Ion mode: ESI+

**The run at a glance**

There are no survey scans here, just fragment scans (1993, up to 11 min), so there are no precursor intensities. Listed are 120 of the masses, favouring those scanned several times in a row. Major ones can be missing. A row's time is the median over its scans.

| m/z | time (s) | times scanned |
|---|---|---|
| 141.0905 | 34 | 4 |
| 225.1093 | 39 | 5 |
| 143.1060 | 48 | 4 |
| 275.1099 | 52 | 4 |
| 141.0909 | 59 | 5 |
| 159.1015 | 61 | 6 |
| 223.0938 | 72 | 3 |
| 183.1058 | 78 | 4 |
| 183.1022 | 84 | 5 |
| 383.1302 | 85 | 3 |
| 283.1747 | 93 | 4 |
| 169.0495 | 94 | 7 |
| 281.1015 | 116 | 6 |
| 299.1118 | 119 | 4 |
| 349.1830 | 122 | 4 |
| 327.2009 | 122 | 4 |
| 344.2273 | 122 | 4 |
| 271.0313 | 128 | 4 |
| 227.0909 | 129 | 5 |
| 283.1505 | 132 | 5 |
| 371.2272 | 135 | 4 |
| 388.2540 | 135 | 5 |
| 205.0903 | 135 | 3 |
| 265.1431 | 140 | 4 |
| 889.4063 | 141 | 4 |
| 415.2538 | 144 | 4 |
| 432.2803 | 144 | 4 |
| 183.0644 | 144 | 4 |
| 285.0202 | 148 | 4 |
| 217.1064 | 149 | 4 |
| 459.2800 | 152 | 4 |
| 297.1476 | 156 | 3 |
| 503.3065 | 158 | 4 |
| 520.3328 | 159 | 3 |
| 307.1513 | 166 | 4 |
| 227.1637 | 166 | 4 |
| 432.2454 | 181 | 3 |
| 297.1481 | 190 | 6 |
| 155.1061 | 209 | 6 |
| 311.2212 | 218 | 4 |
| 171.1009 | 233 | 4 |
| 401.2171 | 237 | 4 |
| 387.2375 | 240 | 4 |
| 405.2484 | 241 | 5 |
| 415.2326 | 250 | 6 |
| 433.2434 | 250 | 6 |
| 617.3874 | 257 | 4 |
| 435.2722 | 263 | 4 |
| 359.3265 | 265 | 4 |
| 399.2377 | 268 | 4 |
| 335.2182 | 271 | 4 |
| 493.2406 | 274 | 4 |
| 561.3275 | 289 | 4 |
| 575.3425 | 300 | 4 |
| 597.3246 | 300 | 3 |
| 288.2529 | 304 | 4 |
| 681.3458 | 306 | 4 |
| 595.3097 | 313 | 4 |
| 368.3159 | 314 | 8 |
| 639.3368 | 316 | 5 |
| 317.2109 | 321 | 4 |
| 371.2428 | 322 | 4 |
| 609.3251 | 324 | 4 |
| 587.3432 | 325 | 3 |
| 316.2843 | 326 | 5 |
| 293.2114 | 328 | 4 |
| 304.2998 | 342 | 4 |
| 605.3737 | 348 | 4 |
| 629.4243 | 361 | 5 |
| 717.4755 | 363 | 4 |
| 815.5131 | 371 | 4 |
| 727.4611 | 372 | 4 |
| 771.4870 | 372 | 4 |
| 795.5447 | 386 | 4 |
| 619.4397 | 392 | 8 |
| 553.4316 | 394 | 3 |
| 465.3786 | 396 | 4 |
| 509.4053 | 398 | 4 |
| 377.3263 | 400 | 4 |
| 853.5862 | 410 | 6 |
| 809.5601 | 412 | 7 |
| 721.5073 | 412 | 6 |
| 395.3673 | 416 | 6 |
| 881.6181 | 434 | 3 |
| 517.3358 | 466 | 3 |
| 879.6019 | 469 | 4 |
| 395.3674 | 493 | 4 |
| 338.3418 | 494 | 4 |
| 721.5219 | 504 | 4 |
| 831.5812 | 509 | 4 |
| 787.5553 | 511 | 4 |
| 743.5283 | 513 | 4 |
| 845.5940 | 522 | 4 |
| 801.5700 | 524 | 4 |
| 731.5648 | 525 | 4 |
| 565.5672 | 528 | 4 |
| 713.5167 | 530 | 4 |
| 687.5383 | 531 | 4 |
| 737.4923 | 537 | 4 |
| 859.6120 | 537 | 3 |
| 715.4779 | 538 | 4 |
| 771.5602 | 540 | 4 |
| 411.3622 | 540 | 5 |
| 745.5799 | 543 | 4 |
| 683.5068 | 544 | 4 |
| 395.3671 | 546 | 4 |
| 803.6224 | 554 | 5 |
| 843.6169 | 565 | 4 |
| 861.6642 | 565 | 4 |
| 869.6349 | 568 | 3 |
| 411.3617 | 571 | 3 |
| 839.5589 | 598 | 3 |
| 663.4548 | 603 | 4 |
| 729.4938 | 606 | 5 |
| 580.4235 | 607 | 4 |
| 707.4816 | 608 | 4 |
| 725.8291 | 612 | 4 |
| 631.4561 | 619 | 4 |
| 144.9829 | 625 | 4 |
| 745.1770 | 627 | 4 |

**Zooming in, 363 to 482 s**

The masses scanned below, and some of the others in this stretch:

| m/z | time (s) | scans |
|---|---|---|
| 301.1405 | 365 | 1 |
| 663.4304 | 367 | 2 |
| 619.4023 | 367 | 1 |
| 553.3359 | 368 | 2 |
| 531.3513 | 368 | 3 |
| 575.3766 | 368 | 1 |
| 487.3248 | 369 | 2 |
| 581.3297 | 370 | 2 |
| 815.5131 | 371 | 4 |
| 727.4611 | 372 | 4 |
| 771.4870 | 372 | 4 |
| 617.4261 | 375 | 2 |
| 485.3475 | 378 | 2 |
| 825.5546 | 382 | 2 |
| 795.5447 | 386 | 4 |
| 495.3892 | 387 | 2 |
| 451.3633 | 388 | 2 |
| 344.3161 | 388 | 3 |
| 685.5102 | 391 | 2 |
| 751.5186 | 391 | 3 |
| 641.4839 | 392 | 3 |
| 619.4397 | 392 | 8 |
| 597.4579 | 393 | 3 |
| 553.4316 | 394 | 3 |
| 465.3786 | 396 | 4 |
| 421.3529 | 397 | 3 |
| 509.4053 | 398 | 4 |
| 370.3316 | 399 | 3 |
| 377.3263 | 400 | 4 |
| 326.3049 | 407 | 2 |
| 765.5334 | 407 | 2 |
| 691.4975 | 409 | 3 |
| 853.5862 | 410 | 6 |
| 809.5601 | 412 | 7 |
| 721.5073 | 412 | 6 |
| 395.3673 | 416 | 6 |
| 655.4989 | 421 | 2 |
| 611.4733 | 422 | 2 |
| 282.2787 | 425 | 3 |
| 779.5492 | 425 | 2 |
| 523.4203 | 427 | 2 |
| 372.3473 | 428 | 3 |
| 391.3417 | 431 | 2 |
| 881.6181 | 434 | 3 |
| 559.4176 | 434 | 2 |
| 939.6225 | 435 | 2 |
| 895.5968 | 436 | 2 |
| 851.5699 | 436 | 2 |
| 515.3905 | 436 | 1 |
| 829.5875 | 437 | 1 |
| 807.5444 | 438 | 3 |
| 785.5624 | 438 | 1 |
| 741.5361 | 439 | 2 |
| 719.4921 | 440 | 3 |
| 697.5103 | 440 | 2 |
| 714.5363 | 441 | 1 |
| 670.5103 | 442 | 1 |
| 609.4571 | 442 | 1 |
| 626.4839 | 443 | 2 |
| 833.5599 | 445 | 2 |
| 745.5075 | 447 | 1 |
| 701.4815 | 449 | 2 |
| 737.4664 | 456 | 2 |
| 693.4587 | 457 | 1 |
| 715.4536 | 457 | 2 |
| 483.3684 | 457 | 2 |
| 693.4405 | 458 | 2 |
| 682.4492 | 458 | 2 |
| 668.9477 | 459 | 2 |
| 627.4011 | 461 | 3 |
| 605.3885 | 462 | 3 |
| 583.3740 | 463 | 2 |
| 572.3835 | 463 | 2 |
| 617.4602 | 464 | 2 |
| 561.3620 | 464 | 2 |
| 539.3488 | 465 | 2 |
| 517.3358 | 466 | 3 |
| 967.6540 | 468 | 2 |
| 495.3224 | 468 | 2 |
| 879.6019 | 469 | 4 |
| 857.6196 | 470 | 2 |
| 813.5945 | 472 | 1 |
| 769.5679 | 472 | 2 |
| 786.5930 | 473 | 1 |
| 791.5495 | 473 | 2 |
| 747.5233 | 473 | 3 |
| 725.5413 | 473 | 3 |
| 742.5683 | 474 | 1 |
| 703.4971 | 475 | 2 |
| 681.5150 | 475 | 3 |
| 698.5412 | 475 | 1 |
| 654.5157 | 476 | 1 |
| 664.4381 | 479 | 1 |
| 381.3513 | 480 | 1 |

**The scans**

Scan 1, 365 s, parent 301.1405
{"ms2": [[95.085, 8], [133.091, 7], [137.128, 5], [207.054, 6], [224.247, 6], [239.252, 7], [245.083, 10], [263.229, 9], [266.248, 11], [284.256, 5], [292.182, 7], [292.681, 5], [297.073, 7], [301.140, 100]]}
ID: Tentative composition C16H22NaO4+. A better scan would help confirm this.

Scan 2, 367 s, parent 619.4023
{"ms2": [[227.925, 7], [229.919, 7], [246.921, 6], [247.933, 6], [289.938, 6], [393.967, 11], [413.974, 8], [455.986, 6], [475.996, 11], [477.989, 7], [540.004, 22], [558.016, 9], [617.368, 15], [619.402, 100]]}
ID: Tentative composition C30H60NaO11+. A better scan would help confirm this.

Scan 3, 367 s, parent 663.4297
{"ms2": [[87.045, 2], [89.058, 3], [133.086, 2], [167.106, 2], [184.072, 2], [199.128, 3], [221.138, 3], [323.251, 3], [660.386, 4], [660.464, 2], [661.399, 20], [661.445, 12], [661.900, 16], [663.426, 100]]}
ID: Tentative composition C32H64NaO12+. Another ion of the same compound would help confirm this.

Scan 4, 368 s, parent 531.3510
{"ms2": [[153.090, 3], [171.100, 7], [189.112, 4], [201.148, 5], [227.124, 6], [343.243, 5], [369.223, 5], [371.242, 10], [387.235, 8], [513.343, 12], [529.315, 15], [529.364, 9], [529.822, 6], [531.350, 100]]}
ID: Tentative composition C26H52NaO9+. Another ion of the same compound would help confirm this.

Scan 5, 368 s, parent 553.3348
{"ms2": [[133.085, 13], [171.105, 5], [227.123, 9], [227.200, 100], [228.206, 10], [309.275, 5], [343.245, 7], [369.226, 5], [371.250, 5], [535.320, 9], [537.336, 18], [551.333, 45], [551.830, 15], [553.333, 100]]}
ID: Tentative composition C30H49O9+. A better scan would help confirm this.
Peak formulas, by exact mass: 133.085 = C6H13O3+ | 227.200 = C14H27O2+ | 343.245 = C19H35O5+ | 369.226 = C20H33O6+ | 553.333 = C30H49O9+ precursor

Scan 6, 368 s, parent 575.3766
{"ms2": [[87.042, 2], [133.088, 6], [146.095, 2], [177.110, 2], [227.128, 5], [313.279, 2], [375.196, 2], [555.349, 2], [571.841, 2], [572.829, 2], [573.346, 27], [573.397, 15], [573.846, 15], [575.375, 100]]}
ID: Tentative composition C28H56NaO10+. A better scan would help confirm this.

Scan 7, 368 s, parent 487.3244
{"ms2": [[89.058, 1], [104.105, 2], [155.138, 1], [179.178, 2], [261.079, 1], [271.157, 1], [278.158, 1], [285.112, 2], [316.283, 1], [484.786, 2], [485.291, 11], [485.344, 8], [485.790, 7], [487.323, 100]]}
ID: Tentative composition C24H48NaO8+. Another ion of the same compound would help confirm this.

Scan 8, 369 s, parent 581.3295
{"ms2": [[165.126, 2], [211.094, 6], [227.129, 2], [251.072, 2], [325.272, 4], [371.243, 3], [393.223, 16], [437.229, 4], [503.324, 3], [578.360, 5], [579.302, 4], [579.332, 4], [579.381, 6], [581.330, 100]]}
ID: Tentative composition C29H50NaO10+.
Peak formulas, by exact mass: 165.126 = C11H17O+ | 211.094 = C9H16NaO4+ | 251.072 = C7H16NaO8+ | 325.272 = C20H37O3+ | 371.243 = C20H35O6+ | 393.223 = C20H34NaO6+ | 581.330 = C29H50NaO10+ precursor

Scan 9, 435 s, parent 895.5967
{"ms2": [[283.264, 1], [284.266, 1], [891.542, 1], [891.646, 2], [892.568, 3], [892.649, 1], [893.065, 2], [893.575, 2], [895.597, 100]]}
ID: Tentative composition C44H88NaO16+. Another ion of the same compound would help confirm this.

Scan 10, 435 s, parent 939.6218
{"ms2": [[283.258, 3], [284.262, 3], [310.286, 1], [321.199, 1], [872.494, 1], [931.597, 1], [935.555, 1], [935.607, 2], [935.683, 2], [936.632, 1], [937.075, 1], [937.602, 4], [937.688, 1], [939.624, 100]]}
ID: Tentative composition C46H92NaO17+. A better scan would help confirm this.

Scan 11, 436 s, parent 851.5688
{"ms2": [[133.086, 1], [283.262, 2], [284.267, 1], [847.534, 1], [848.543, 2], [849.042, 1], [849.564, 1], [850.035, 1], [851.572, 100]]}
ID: Tentative composition C42H84NaO15+. Another ion of the same compound would help confirm this.

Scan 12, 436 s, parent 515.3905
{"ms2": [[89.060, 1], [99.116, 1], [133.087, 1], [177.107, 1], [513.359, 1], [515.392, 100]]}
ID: Tentative composition C27H56NaO7+. A better scan would help confirm this.

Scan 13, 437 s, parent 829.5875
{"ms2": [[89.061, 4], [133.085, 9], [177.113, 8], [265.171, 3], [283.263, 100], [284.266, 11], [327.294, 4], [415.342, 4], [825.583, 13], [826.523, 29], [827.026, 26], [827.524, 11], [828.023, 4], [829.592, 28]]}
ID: Tentative composition C42H85O15+. Another ion of the same compound would help confirm this.
Peak formulas, by exact mass: 133.085 = C6H13O3+ | 283.263 = C18H35O2+ | 415.342 = C24H47O5+ | 829.592 = C42H85O15+ precursor

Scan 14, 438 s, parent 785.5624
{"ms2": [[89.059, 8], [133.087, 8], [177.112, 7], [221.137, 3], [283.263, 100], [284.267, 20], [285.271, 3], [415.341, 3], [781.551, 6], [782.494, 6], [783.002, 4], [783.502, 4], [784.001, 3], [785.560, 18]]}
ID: [M+H]+ of C40H80O14; a weak lead is CCCCCCCCCCCCCCCC(=O)OCCOCCOCCOCCOCCOCCOCCOCCOCCOCCOCCOCCO or something close to it.
Peak formulas, by exact mass: 89.059 = C4H9O2+ | 177.112 = C8H17O4+ | 283.263 = C18H35O2+ | 785.560 = C40H81O14+ precursor

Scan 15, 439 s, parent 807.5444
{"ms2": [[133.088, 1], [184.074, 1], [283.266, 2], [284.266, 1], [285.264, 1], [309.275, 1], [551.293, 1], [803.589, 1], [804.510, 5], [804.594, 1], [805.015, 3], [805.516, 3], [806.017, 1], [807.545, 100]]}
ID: Elutes with scan 14, and together they fit one molecule, C40H80O14, as [M+H]+ there and [M+Na]+ here. That would make the ion C40H80NaO14+.

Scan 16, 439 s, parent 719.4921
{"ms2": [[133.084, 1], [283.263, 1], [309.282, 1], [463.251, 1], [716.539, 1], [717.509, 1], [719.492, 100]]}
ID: [M+Na]+ of C36H72O12; a weak lead is CCCCCCCCCCCCCCCC(=O)OCCOCCOCCOCCOCCOCCOCCOCCOCCOCCO or something close to it.
Peak formulas, by exact mass: 283.263 = C18H35O2+ | 463.251 = C20H40NaO10+ | 719.492 = C36H72NaO12+ precursor

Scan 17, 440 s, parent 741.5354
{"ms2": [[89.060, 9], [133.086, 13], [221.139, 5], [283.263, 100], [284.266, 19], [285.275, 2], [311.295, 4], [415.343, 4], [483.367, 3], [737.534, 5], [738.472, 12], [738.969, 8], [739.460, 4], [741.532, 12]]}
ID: [M+H]+ of C38H76O13; a weak lead is CCCCCCCCCCCCCCCC(=O)OCCOCCOCCOCCOCCOCCOCCOCCOCCOCCOCCO or something close to it.
Peak formulas, by exact mass: 89.060 = C4H9O2+ | 133.086 = C6H13O3+ | 283.263 = C18H35O2+ | 741.532 = C38H77O13+ precursor

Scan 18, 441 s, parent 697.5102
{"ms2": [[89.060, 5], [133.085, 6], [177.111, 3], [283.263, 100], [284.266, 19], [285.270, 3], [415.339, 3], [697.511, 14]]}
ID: Comes out with scan 16, and together they fit one molecule, C36H72O12, as [M+Na]+ there and [M+H]+ here. [M+H]+ of C36H72O12; a weak lead is CCCCCCCCCCCCCCCC(=O)OCCOCCOCCOCCOCCOCCOCCOCCOCCOCCO or something close to it. Class: Fatty Acyls.
Peak formulas, by exact mass: 89.060 = C4H9O2+ | 133.085 = C6H13O3+ | 283.263 = C18H35O2+ | 697.511 = C36H73O12+ precursor

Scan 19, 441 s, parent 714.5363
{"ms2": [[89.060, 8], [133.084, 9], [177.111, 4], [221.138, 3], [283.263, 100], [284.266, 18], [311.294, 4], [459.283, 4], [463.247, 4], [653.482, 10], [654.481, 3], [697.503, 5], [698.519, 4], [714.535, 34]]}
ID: Comes out with scan 16, and the two masses fit one molecule, C36H72O12, as [M+Na]+ there and [M+NH4]+ here. Likely CCCCCCCCCCCCCCCC(=O)OCCOCCOCCOCCOCCOCCOCCOCCOCCOCCO or a close isomer (C36H72O12, [M+NH4]+).
Peak formulas, by exact mass: 89.060 = C4H9O2+ | 177.111 = C8H17O4+ | 283.263 = C18H35O2+ | 311.294 = C20H39O2+ | 653.482 = C34H69O11+ (C2H7NO lost) | 714.535 = C36H76NO12+ precursor

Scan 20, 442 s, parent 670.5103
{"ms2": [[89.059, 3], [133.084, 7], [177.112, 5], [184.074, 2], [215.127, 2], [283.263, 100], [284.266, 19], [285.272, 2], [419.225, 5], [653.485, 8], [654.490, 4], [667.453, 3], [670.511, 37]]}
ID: Tentative composition C34H72NO11+. Another ion of the same compound would help confirm this.
Peak formulas, by exact mass: 177.112 = C8H17O4+ | 283.263 = C18H35O2+ | 670.511 = C34H72NO11+ precursor

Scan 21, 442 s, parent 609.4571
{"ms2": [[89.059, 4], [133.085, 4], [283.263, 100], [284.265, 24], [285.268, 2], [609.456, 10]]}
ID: Likely CCCCCCCCCCCCCCCC(=O)OCCOCCOCCOCCOCCOCCOCCOCCO or a close isomer (C32H64O10, [M+H]+). Class: Fatty Acyls.
Peak formulas, by exact mass: 283.263 = C18H35O2+ | 609.456 = C32H65O10+ precursor

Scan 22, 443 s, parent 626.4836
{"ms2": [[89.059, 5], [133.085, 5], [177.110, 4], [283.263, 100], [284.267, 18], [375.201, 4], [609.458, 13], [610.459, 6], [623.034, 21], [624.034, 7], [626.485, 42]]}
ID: Elutes with scan 21, and the two masses fit one molecule, C32H64O10, as [M+H]+ there and [M+NH4]+ here. Likely CCCCCCCCCCCCCCCC(=O)OCCOCCOCCOCCOCCOCCOCCOCCO or a close isomer (C32H64O10, [M+NH4]+). Class: Fatty Acyls.
Peak formulas, by exact mass: 89.059 = C4H9O2+ | 133.085 = C6H13O3+ | 283.263 = C18H35O2+ | 626.485 = C32H68NO10+ precursor

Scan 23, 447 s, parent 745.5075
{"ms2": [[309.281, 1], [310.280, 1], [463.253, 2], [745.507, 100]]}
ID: The ion is C38H74NaO12+. A better scan would help confirm this.

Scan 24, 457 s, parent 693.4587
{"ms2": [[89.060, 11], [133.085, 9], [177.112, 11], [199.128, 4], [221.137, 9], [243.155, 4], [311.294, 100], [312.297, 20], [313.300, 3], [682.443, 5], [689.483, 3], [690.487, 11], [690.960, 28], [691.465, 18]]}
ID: Candidate ion formulas, none certain: C39H65O10+, score 0.19. Low-mass fragments fit 133.085 C6H13O3+, 89.060 C4H9O2+.

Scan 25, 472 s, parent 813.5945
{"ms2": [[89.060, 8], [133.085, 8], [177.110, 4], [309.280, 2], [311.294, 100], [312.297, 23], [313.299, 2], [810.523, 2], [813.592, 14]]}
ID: [M+H]+ of C42H84O14; a weak lead is CCCCCCCCCCCCCCCCCC(=O)OCCOCCOCCOCCOCCOCCOCCOCCOCCOCCOCCOCCO or something close to it. A better scan would help confirm this.
Peak formulas, by exact mass: 89.060 = C4H9O2+ | 133.085 = C6H13O3+ | 311.294 = C20H39O2+ | 813.592 = C42H85O14+ precursor

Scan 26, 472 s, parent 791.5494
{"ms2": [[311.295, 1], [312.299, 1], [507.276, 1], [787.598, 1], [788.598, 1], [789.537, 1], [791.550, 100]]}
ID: The ion is C40H80NaO13+. Another ion of the same compound would help confirm this.

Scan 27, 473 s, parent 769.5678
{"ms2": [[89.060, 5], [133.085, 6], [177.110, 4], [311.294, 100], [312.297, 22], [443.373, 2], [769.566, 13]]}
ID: [M+H]+ of C40H80O13; a weak lead is CCCCCCCCCCCCCCCCCC(=O)OCCOCCOCCOCCOCCOCCOCCOCCOCCOCCOCCO or something close to it.
Peak formulas, by exact mass: 89.060 = C4H9O2+ | 133.085 = C6H13O3+ | 311.294 = C20H39O2+ | 769.566 = C40H81O13+ precursor

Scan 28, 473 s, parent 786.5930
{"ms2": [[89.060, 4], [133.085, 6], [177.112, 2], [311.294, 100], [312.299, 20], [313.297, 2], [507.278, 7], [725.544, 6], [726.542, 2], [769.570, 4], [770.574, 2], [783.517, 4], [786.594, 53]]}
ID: Appears at about the same time as scan 27, and the two masses fit one molecule, C40H80O13, as [M+H]+ there and [M+NH4]+ here. [M+NH4]+ of C40H80O13; a weak lead is CCCCCCCCCCCCCCCCCC(=O)OCCOCCOCCOCCOCCOCCOCCOCCOCCOCCOCCO or something close to it.
Peak formulas, by exact mass: 89.060 = C4H9O2+ | 133.085 = C6H13O3+ | 311.294 = C20H39O2+ | 786.594 = C40H84NO13+ precursor

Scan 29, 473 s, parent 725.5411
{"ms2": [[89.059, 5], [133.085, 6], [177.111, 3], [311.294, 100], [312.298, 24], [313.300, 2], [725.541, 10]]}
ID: [M+H]+ of C38H76O12; a weak lead is CCCCCCCCCCCCCCCCCC(=O)OCCOCCOCCOCCOCCOCCOCCOCCOCCOCCO or something close to it.
Peak formulas, by exact mass: 89.059 = C4H9O2+ | 133.085 = C6H13O3+ | 311.294 = C20H39O2+ | 725.541 = C38H77O12+ precursor

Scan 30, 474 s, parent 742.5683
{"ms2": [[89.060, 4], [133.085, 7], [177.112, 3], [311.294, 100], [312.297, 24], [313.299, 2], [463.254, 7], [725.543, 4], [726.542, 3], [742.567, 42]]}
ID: Appears at about the same time as scan 29, and the two masses fit one molecule, C38H76O12, as [M+H]+ there and [M+NH4]+ here. The ion is then C38H80NO12+.
Peak formulas, by exact mass: 89.060 = C4H9O2+ | 133.085 = C6H13O3+ | 311.294 = C20H39O2+ | 742.567 = C38H80NO12+ precursor

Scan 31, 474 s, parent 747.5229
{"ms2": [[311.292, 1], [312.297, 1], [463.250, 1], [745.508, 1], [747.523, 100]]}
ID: Comes out with scan 29, and the two masses fit one molecule, C38H76O12, as [M+H]+ there and [M+Na]+ here. [M+Na]+ of C38H76O12; a weak lead is CCCCCCCCCCCCCCCCCC(=O)OCCOCCOCCOCCOCCOCCOCCOCCOCCOCCO or something close to it.
Peak formulas, by exact mass: 311.292 = C20H39O2+ | 463.250 = C20H40NaO10+ | 747.523 = C38H76NaO12+ precursor

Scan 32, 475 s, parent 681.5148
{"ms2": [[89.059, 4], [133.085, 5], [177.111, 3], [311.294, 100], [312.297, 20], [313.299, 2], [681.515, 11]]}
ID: [M+H]+ of C36H72O11; a weak lead is CCCCCCCCCCCCCCCCCC(=O)OCCOCCOCCOCCOCCOCCOCCOCCOCCO or something close to it. Class: Fatty Acyls.
Peak formulas, by exact mass: 133.085 = C6H13O3+ | 311.294 = C20H39O2+ | 681.515 = C36H73O11+ precursor

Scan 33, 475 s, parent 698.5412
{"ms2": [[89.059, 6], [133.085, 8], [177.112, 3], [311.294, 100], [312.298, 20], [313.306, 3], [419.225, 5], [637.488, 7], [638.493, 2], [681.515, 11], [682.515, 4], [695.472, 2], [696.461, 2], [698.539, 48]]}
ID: Elutes with scan 32, and together they fit one molecule, C36H72O11, as [M+H]+ there and [M+NH4]+ here. Likely CCCCCCCCCCCCCCCCCC(=O)OCCOCCOCCOCCOCCOCCOCCOCCOCCO or a close isomer (C36H72O11, [M+NH4]+). Class: Fatty Acyls.
Peak formulas, by exact mass: 89.059 = C4H9O2+ | 133.085 = C6H13O3+ | 311.294 = C20H39O2+ | 637.488 = C34H69O10+ (C2H7NO lost) | 681.515 = C36H73O11+ (NH3 lost) | 698.539 = C36H76NO11+ precursor

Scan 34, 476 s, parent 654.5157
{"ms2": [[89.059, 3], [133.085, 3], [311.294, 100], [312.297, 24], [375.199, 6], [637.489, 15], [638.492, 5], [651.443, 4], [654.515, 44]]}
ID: Likely CCCCCCCCCCCCCCCCCC(=O)OCCOCCOCCOCCOCCOCCOCCOCCO or a close isomer (C34H68O10, [M+NH4]+). Class: Fatty Acyls.
Peak formulas, by exact mass: 311.294 = C20H39O2+ | 637.489 = C34H69O10+ (NH3 lost) | 654.515 = C34H72NO10+ precursor

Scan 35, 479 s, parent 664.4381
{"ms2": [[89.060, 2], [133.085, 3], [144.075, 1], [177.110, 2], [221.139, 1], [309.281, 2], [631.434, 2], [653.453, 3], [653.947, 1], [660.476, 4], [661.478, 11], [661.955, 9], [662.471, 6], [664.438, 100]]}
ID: Low-mass fragments fit 89.060 C4H9O2+. Commonly read as 89.060 (polyethylene glycol unit), though other structures fit.

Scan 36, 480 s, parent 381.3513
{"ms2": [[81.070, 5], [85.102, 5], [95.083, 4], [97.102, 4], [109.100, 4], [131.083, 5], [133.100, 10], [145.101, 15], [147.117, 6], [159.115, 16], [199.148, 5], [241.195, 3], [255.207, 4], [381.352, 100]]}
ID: The ion is C28H45+. A better scan would help confirm this.

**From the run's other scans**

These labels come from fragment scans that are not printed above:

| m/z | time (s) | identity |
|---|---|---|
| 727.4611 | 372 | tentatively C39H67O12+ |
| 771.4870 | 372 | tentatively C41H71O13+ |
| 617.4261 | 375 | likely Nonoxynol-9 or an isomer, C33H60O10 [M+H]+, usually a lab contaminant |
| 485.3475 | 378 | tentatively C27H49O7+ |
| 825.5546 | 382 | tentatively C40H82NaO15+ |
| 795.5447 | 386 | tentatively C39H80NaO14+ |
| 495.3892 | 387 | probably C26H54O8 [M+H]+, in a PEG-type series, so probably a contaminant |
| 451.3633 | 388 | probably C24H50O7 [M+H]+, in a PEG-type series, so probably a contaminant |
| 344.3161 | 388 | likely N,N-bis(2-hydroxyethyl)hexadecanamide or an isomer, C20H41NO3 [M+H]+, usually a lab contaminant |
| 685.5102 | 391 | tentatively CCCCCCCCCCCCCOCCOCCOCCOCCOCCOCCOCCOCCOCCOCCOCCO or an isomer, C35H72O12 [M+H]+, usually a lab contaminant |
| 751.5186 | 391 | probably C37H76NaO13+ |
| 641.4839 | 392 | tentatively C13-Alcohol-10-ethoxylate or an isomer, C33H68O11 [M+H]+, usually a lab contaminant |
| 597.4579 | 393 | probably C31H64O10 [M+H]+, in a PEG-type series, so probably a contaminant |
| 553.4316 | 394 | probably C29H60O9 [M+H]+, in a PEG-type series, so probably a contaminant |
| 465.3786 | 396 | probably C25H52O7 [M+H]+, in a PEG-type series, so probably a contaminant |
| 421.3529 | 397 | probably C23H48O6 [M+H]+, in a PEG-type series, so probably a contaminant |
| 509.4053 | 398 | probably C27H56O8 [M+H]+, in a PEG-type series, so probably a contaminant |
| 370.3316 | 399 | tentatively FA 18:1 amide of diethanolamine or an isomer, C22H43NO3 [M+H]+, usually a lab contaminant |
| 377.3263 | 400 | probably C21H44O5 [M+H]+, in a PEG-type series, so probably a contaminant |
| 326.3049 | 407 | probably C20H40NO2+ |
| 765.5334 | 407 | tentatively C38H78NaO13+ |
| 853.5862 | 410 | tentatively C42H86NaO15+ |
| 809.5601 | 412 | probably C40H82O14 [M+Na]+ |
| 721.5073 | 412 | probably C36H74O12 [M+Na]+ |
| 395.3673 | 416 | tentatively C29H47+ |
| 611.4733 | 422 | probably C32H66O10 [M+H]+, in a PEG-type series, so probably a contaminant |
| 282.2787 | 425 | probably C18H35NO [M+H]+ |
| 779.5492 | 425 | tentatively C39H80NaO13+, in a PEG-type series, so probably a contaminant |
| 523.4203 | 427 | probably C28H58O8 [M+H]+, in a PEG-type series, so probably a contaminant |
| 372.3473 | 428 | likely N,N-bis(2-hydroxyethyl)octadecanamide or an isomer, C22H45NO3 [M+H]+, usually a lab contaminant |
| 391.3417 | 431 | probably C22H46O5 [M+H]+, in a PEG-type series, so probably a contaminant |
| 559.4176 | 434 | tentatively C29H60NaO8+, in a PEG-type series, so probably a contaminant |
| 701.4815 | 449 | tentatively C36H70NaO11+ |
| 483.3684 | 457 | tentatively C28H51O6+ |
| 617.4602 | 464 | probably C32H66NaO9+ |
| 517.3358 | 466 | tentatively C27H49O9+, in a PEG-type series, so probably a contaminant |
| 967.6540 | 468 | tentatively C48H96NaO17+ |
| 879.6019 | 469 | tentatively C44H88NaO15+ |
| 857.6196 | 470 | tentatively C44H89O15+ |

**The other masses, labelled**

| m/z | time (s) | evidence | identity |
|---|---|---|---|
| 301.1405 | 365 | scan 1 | tentatively C16H22NaO4+ |
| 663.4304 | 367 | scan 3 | tentatively C32H64NaO12+, in a PEG-type series, so probably a contaminant |
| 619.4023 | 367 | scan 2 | tentatively C30H60NaO11+, in a PEG-type series, so probably a contaminant |
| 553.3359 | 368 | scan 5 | tentatively C30H49O9+ |
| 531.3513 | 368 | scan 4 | tentatively C26H52NaO9+, in a PEG-type series, so probably a contaminant |
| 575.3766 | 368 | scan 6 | tentatively C28H56NaO10+, in a PEG-type series, so probably a contaminant |
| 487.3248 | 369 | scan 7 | tentatively C24H48NaO8+, in a PEG-type series, so probably a contaminant |
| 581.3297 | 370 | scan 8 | tentatively C29H50NaO10+ |
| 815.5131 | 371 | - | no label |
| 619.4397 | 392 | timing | probably [M+Na]+ of the molecule that gives 597.4579 (C31H64O10), in a PEG-type series, so probably a contaminant |
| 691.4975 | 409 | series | likely a PEG-type polymer or detergent, one of a series 44.026 Da apart in neutral mass |
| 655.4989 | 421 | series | likely a PEG-type polymer or detergent, one of a series 44.026 Da apart in neutral mass |
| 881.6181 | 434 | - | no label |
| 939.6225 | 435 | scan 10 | tentatively C46H92NaO17+ |
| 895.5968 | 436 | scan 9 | tentatively C44H88NaO16+ |
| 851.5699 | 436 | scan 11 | tentatively C42H84NaO15+ |
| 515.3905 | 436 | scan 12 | tentatively C27H56NaO7+, in a PEG-type series, so probably a contaminant |
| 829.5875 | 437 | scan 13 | tentatively C42H85O15+ |
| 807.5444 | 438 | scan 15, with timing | probably [M+Na]+ of the molecule that gives 785.5624 (C40H80O14), usually a lab contaminant |
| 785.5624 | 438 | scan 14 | tentatively CCCCCCCCCCCCCCCC(=O)OCCOCCOCCOCCOCCOCCOCCOCCOCCOCCOCCOCCO or an isomer, C40H80O14 [M+H]+, usually a lab contaminant |
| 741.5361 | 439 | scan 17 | tentatively CCCCCCCCCCCCCCCC(=O)OCCOCCOCCOCCOCCOCCOCCOCCOCCOCCOCCO or an isomer, C38H76O13 [M+H]+, usually a lab contaminant |
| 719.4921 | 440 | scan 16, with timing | probably [M+Na]+ of the molecule that gives 714.5363 (C36H72O12), usually a lab contaminant |
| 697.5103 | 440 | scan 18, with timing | probably [M+H]+ of the molecule that gives 714.5363 (C36H72O12), usually a lab contaminant |
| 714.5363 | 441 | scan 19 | likely CCCCCCCCCCCCCCCC(=O)OCCOCCOCCOCCOCCOCCOCCOCCOCCOCCO or an isomer, C36H72O12 [M+NH4]+, usually a lab contaminant |
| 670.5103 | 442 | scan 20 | tentatively C34H72NO11+ |
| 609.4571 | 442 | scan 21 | likely CCCCCCCCCCCCCCCC(=O)OCCOCCOCCOCCOCCOCCOCCOCCO or an isomer, C32H64O10 [M+H]+, usually a lab contaminant |
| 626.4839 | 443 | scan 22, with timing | probably [M+NH4]+ of the molecule that gives 609.4571 (C32H64O10), usually a lab contaminant |
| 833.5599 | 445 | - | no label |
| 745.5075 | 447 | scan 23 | probably C38H74NaO12+ |
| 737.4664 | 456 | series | likely a PEG-type polymer or detergent, one of a series 44.026 Da apart in neutral mass |
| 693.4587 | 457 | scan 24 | no label |
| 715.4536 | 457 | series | likely a PEG-type polymer or detergent, one of a series 44.026 Da apart in neutral mass |
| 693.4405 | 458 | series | likely a PEG-type polymer or detergent, one of a series 44.026 Da apart in neutral mass |
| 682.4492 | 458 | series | likely a PEG-type polymer or detergent, one of a series 44.026 Da apart in neutral mass |
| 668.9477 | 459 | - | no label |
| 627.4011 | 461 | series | likely a PEG-type polymer or detergent, one of a series 44.026 Da apart in neutral mass |
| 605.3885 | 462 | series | likely a PEG-type polymer or detergent, one of a series 44.026 Da apart in neutral mass |
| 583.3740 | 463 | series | likely a PEG-type polymer or detergent, one of a series 44.026 Da apart in neutral mass |
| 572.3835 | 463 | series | likely a PEG-type polymer or detergent, one of a series 44.026 Da apart in neutral mass |
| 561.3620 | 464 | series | likely a PEG-type polymer or detergent, one of a series 44.026 Da apart in neutral mass |
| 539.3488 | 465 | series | likely a PEG-type polymer or detergent, one of a series 44.026 Da apart in neutral mass |
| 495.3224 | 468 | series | likely a PEG-type polymer or detergent, one of a series 44.026 Da apart in neutral mass |
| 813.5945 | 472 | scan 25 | tentatively CCCCCCCCCCCCCCCCCC(=O)OCCOCCOCCOCCOCCOCCOCCOCCOCCOCCOCCOCCO or an isomer, C42H84O14 [M+H]+, usually a lab contaminant |
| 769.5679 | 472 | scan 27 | tentatively CCCCCCCCCCCCCCCCCC(=O)OCCOCCOCCOCCOCCOCCOCCOCCOCCOCCOCCO or an isomer, C40H80O13 [M+H]+, usually a lab contaminant |
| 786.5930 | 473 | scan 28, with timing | probably [M+NH4]+ of the molecule that gives 769.5679 (C40H80O13), usually a lab contaminant |
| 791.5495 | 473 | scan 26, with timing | probably [M+Na]+ of the molecule that gives 769.5679 (C40H80O13), usually a lab contaminant |
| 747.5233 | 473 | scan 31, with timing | probably [M+Na]+ of the molecule that gives 725.5413 (C38H76O12), usually a lab contaminant |
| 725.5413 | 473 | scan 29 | tentatively CCCCCCCCCCCCCCCCCC(=O)OCCOCCOCCOCCOCCOCCOCCOCCOCCOCCO or an isomer, C38H76O12 [M+H]+, usually a lab contaminant |
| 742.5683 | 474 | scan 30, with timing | probably [M+NH4]+ of the molecule that gives 725.5413 (C38H76O12), usually a lab contaminant |
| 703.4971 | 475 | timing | probably [M+Na]+ of the molecule that gives 698.5412 (C36H72O11), usually a lab contaminant |
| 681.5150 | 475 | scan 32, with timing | probably [M+H]+ of the molecule that gives 698.5412 (C36H72O11), usually a lab contaminant |
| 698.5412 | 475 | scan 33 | likely CCCCCCCCCCCCCCCCCC(=O)OCCOCCOCCOCCOCCOCCOCCOCCOCCO or an isomer, C36H72O11 [M+NH4]+, usually a lab contaminant |
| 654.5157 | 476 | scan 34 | likely CCCCCCCCCCCCCCCCCC(=O)OCCOCCOCCOCCOCCOCCOCCOCCO or an isomer, C34H68O10 [M+NH4]+, usually a lab contaminant |
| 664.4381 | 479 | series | likely a PEG-type polymer or detergent, one of a series 44.026 Da apart in neutral mass |
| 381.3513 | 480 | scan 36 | probably C28H45+ |

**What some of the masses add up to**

- At 393 s, 2 masses probably come from one molecule, C31H64O10, in a PEG-type series, so probably a contaminant: 597.4579 [M+H]+ and 619.4397 [M+Na]+.
- At 438 s, 2 masses probably come from one molecule, tentatively CCCCCCCCCCCCCCCC(=O)OCCOCCOCCOCCOCCOCCOCCOCCOCCOCCOCCOCCO or an isomer (C40H80O14), usually a lab contaminant: 785.5624 [M+H]+ and 807.5444 [M+Na]+.
- At 441 s, 3 masses probably come from one molecule, likely CCCCCCCCCCCCCCCC(=O)OCCOCCOCCOCCOCCOCCOCCOCCOCCOCCO or an isomer (C36H72O12), usually a lab contaminant: 714.5363 [M+NH4]+, 697.5103 [M+H]+ and 719.4921 [M+Na]+.
- At 442 s, 2 masses probably come from one molecule, likely CCCCCCCCCCCCCCCC(=O)OCCOCCOCCOCCOCCOCCOCCOCCO or an isomer (C32H64O10), usually a lab contaminant: 609.4571 [M+H]+ and 626.4839 [M+NH4]+.
- At 472 s, 3 masses probably come from one molecule, tentatively CCCCCCCCCCCCCCCCCC(=O)OCCOCCOCCOCCOCCOCCOCCOCCOCCOCCOCCO or an isomer (C40H80O13), usually a lab contaminant: 769.5679 [M+H]+, 791.5495 [M+Na]+ and 786.5930 [M+NH4]+.
- At 473 s, 3 masses probably come from one molecule, tentatively CCCCCCCCCCCCCCCCCC(=O)OCCOCCOCCOCCOCCOCCOCCOCCOCCOCCO or an isomer (C38H76O12), usually a lab contaminant: 725.5413 [M+H]+, 747.5233 [M+Na]+ and 742.5683 [M+NH4]+.
- At 475 s, 3 masses probably come from one molecule, likely CCCCCCCCCCCCCCCCCC(=O)OCCOCCOCCOCCOCCOCCOCCOCCOCCO or an isomer (C36H72O11), usually a lab contaminant: 698.5412 [M+NH4]+, 681.5150 [M+H]+ and 703.4971 [M+Na]+.